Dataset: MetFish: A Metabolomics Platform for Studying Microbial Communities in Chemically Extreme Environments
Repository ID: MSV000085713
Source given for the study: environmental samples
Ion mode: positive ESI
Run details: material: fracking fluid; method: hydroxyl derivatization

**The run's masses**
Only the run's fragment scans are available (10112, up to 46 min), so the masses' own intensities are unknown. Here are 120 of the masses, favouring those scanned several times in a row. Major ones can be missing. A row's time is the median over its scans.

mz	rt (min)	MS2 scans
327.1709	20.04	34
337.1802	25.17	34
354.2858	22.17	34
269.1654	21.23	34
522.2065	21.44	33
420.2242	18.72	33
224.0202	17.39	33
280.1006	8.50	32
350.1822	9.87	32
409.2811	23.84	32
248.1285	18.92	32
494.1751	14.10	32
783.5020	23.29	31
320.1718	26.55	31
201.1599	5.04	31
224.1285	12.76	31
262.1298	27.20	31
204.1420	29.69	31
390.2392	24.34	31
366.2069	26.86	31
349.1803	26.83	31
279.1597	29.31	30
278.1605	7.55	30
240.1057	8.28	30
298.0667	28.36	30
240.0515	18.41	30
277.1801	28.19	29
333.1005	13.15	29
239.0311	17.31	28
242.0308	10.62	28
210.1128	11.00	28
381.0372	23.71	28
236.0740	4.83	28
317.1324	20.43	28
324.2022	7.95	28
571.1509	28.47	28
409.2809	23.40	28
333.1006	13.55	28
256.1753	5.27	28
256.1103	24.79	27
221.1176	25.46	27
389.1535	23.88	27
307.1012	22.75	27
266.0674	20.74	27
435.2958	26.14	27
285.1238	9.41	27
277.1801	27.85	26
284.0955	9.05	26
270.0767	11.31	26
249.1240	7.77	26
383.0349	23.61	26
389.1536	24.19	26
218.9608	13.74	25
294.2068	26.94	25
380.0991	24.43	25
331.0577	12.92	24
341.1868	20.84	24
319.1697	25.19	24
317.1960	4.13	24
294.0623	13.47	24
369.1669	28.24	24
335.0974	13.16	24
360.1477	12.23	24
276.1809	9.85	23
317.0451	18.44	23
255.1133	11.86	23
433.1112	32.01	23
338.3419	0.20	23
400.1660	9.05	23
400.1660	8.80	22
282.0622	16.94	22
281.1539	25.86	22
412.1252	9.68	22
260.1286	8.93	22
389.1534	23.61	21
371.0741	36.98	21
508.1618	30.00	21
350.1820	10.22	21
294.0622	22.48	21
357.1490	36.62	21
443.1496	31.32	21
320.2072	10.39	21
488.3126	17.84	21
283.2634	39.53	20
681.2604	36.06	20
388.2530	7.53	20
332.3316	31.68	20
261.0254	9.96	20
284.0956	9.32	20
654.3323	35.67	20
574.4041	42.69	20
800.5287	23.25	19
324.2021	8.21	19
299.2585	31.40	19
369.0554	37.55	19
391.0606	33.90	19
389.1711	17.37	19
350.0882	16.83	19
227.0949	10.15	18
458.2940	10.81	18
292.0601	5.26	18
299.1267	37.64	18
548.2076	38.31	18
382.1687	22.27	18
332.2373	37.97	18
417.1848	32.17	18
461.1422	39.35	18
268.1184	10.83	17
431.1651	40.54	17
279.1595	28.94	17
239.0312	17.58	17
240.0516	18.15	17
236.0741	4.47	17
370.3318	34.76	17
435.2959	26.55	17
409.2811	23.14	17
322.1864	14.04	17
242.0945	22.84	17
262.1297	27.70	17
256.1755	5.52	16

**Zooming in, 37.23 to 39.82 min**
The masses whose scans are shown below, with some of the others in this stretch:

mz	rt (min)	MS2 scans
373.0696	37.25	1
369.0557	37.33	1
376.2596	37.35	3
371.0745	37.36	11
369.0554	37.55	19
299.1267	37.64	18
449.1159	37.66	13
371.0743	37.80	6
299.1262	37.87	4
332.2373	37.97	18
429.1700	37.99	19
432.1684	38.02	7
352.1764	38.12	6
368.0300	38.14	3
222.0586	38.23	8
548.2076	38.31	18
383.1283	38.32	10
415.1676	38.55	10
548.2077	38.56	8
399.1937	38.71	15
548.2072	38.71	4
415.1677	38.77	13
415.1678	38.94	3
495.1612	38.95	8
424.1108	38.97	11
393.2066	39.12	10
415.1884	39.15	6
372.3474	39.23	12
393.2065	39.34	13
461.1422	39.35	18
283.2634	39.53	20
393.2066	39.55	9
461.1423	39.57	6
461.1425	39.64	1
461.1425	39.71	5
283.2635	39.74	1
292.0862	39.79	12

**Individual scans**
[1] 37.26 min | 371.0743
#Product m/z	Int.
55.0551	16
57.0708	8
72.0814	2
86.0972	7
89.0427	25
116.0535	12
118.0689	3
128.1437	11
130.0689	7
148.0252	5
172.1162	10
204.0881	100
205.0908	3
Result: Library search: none. Candidate ion formulas, none certain: C15H19N2O5S2+, score 0.26. Small ions: 128.1437 C8H18N+, 86.0972 C5H12N+, 57.0708 C4H9+, 55.0551 C4H7+.

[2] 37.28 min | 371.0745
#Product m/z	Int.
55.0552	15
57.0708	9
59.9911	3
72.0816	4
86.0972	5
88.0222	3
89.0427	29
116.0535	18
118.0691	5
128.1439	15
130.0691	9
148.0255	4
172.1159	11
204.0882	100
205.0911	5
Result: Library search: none. Candidate ion formulas, none certain: C15H19N2O5S2+, score 0.08. Small ions: 128.1439 C8H18N+, 57.0708 C4H9+, 55.0552 C4H7+.

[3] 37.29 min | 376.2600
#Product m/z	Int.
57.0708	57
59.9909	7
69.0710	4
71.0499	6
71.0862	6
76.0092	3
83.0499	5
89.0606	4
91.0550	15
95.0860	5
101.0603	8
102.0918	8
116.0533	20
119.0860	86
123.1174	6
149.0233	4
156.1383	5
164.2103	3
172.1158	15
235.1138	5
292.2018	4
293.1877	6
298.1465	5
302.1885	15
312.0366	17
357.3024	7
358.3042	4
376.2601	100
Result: C21H34N3O3+; most likely C21H33N3O3 as [M+H]+. No structure assigned. A better scan would help confirm this. Confidence 0.74.
Candidates for C21H33N3O3 [M+H]+, with the chance of each: CC(C)(C)C(=O)Nc1cc(NC(=O)C(C)(C)C)cc(NC(=O)C(C)(C)C)c1: 0.33; CC(C)(C)C(=O)Nc1cccc(NC(=O)C(C)(C)C)c1NC(=O)C(C)(C)C: 0.04; CC(C)(C)C(=O)Nc1ccc(NC(=O)C(C)(C)C)c(NC(=O)C(C)(C)C)c1: 0.04; N-[3,5-bis(2-methylbutanoylamino)phenyl]-2-methylbutanamide, CCC(C)C(=O)Nc1cc(NC(=O)C(C)CC)cc(NC(=O)C(C)CC)c1: 0.03; not listed: 0.56
Assigned peaks: 57.0708 C4H9+; 69.0710 C5H9+; 71.0499 C4H7O+; 71.0862 C5H11+; 83.0499 C5H7O+; 91.0550 C7H7+; 95.0860 C7H11+; 101.0603 C5H9O2+; 102.0918 C5H12NO+; 119.0860 C9H11+; 123.1174 C9H15+; 149.0233 C8H5O3+; 156.1383 C9H18NO+; 293.1877 C16H25N2O3+ loss of C5H9N; 302.1885 C17H24N3O2+ loss of C4H10O; 376.2601 precursor

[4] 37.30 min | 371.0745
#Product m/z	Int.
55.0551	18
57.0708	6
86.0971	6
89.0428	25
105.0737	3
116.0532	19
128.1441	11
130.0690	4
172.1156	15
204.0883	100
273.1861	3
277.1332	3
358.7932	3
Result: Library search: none. Candidate ion formulas, none certain: C15H19N2O5S2+, score 0.09. Small ions: 128.1441 C8H18N+, 86.0971 C5H12N+, 57.0708 C4H9+, 55.0551 C4H7+.

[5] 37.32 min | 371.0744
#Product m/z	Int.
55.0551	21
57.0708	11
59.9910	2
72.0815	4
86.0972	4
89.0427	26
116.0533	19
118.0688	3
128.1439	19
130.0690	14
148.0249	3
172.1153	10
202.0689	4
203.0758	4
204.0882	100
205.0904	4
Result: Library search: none. No confident formula. Small ions: 128.1439 C8H18N+, 57.0708 C4H9+, 55.0551 C4H7+.

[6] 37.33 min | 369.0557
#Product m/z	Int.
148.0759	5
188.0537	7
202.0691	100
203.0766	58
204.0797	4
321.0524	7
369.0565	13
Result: C19H17N2S3+; most likely C19H16N2S3 as [M+H]+. No structure assigned. Confidence 0.77. Class: Benzothiazoles.
Assigned peaks: 188.0537 C11H10NS+ loss of C8H7NS2; 202.0691 C12H12NS+ loss of C7H5NS2; 203.0766 C12H13NS+•; 321.0524 C18H13N2S2+ loss of CH4S; 369.0565 precursor

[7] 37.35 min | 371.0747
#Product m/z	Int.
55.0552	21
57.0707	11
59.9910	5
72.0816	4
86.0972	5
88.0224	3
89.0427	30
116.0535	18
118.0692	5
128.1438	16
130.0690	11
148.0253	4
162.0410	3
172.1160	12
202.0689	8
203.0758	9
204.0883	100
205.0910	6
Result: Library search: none. No confident formula. Small ions: 128.1438 C8H18N+, 86.0972 C5H12N+, 57.0707 C4H9+, 55.0552 C4H7+.

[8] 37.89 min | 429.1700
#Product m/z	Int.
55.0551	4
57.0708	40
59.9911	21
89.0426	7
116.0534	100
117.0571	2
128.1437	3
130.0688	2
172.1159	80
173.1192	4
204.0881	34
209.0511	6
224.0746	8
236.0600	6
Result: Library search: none. Candidate ion formulas, none certain: C19H29N2O7S+, score 0.48. Small ions: 57.0708 C4H9+.

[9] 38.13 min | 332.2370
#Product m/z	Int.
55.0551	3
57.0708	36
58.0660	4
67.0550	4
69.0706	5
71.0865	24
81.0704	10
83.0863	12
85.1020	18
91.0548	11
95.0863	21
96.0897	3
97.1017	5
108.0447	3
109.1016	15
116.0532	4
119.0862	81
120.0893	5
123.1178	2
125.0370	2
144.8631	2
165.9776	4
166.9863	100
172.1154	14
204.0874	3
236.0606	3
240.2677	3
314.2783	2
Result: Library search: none. No confident formula. Small ions: 119.0862 C9H11+, 109.1016 C8H13+, 95.0863 C7H11+, 91.0548 C7H7+, 85.1020 C6H13+, 83.0863 C6H11+, 81.0704 C6H9+, 71.0865 C5H11+, 69.0706 C5H9+.

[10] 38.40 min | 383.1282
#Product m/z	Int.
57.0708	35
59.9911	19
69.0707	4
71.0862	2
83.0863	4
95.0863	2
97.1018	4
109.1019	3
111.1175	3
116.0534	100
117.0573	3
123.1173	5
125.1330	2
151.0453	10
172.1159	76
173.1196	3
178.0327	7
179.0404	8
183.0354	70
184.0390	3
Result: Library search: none. Candidate ion formulas, none certain: C17H23N2O6S+, score 0.25. Small ions: 57.0708 C4H9+.

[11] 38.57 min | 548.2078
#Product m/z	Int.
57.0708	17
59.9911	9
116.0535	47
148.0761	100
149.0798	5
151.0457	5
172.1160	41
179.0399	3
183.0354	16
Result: Best formula C25H28F3N7O2S as [M+H]+; not identified further.
Assigned peaks: 57.0708 C4H9+; 59.9911 CH2NS+; 116.0535 C5H10NS+; 148.0761 C9H10NO+; 172.1160 C9H18NS+

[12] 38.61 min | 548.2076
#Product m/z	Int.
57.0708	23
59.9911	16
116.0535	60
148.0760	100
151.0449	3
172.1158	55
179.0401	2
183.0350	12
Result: C25H29F3N7O2S+ fits the precursor's mass; [M+H]+ of C25H28F3N7O2S. Structure not assigned.
Assigned peaks: 57.0708 C4H9+; 59.9911 CH2NS+; 116.0535 C5H10NS+; 148.0760 C9H10NO+; 172.1158 C9H18NS+

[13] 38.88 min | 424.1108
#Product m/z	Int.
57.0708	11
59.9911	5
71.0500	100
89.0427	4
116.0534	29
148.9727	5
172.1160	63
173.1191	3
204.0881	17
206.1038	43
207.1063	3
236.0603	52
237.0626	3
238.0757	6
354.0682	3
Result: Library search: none. No confident formula. Small ions: 71.0500 C4H7O+, 57.0708 C4H9+.

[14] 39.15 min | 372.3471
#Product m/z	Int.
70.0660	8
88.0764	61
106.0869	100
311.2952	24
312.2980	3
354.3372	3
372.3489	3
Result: Tentatively N,N-bis(2-hydroxyethyl)octadecanamide, CCCCCCCCCCCCCCCCCC(=O)N(CCO)CCO or a related isomer (C22H45NO3, [M+H]+). Confidence 0.52.
Candidates for C22H45NO3 [M+H]+, with the chance of each: N,N-bis(2-hydroxyethyl)octadecanamide, CCCCCCCCCCCCCCCCCC(=O)N(CCO)CCO: 0.45; not listed: 0.55
Assigned peaks: 70.0660 C4H8N+; 88.0764 C4H10NO+; 106.0869 C4H12NO2+; 311.2952 C20H39O2+ loss of C2H7NO; 372.3489 precursor

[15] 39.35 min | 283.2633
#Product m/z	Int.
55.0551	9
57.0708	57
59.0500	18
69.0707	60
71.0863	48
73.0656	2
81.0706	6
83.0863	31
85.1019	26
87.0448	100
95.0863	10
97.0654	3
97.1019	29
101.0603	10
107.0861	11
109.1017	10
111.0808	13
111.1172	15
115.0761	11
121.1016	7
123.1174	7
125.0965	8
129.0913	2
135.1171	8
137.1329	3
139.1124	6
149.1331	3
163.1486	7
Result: Composition C18H35O2+; not identified further. Confidence 1.00.
Assigned peaks: 55.0551 C4H7+; 57.0708 C4H9+; 59.0500 C3H7O+; 69.0707 C5H9+; 71.0863 C5H11+; 81.0706 C6H9+; 83.0863 C6H11+; 85.1019 C6H13+ loss of C12H22O2; 87.0448 C4H7O2+ loss of C14H28; 95.0863 C7H11+ loss of C11H24O2; 97.1019 C7H13+ loss of C11H22O2; 101.0603 C5H9O2+ loss of C13H26; 107.0861 C8H11+; 109.1017 C8H13+ loss of C10H22O2; 111.0808 C7H11O+ loss of C11H24O; 111.1172 C8H15+ loss of C10H20O2; 115.0761 C6H11O2+ loss of C12H24; 121.1016 C9H13+; 123.1174 C9H15+ loss of C9H20O2; 125.0965 C8H13O+ loss of C10H22O; 135.1171 C10H15+; 139.1124 C9H15O+ loss of C9H20O

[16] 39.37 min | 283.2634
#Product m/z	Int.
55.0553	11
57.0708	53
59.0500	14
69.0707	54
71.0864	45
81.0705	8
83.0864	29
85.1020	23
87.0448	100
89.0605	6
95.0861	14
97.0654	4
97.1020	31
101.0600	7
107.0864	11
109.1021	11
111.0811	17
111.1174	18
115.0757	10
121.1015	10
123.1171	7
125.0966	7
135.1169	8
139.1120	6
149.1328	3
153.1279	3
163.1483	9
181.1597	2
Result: Composition C18H35O2+; not identified further. Confidence 1.00. Class: Fatty Acyls.
Assigned peaks: 55.0553 C4H7+; 57.0708 C4H9+; 59.0500 C3H7O+; 69.0707 C5H9+; 71.0864 C5H11+; 81.0705 C6H9+; 83.0864 C6H11+; 85.1020 C6H13+ loss of C12H22O2; 87.0448 C4H7O2+ loss of C14H28; 95.0861 C7H11+ loss of C11H24O2; 97.1020 C7H13+ loss of C11H22O2; 101.0600 C5H9O2+ loss of C13H26; 107.0864 C8H11+; 109.1021 C8H13+ loss of C10H22O2; 111.0811 C7H11O+ loss of C11H24O; 111.1174 C8H15+ loss of C10H20O2; 115.0757 C6H11O2+ loss of C12H24; 121.1015 C9H13+; 123.1171 C9H15+ loss of C9H20O2; 125.0966 C8H13O+ loss of C10H22O; 135.1169 C10H15+; 139.1120 C9H15O+ loss of C9H20O

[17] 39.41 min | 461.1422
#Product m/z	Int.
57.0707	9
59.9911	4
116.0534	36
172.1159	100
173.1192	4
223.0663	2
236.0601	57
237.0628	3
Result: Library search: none. Candidate ion formulas, none certain: C19H29N2O7S2+, score 0.16. Small ions: 57.0707 C4H9+.

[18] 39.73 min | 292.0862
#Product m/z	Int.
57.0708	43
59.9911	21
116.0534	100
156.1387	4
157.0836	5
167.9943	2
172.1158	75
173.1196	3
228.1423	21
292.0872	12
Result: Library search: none. Candidate ion formulas, none certain: C11H18NO6S+, score 0.20. Precursor loses C6H8O6 to 116.0534. Small ions: 57.0708 C4H9+.

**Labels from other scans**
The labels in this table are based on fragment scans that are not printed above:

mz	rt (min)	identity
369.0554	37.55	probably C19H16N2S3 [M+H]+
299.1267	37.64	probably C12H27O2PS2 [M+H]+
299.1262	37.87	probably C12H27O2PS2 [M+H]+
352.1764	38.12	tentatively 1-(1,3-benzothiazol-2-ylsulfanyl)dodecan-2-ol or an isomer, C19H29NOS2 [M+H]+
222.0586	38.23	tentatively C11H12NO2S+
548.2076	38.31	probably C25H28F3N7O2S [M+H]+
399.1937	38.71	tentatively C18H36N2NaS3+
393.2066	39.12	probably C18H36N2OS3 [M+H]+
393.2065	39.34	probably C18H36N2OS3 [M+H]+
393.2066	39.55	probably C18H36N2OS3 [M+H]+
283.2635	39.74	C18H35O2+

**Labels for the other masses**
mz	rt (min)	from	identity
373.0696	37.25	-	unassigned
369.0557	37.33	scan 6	probably C19H16N2S3 [M+H]+
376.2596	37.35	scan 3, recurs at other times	probably C21H33N3O3 [M+H]+ (perhaps background, or a peak's tail)
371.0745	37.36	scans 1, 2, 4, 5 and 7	unassigned
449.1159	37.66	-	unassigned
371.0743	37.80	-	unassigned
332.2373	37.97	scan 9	unassigned
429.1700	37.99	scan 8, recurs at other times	unassigned (perhaps background, or a peak's tail)
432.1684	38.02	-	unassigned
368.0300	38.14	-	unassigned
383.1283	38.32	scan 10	unassigned
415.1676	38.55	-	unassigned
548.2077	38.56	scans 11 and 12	probably C25H28F3N7O2S [M+H]+
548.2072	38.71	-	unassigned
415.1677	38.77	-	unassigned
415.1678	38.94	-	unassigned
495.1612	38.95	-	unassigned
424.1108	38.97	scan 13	unassigned
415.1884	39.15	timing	probably [M+Na]+ of the molecule that gives 393.2066 (C18H36N2OS3)
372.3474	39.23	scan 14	tentatively N,N-bis(2-hydroxyethyl)octadecanamide or an isomer, C22H45NO3 [M+H]+, usually a lab contaminant
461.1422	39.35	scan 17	unassigned
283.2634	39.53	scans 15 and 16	C18H35O2+
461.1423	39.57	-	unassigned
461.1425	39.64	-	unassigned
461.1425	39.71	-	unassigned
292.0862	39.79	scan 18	unassigned

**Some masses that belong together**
- At 39.12 min, 2 masses probably come from one molecule, C18H36N2OS3: 393.2066 [M+H]+ and 415.1884 [M+Na]+.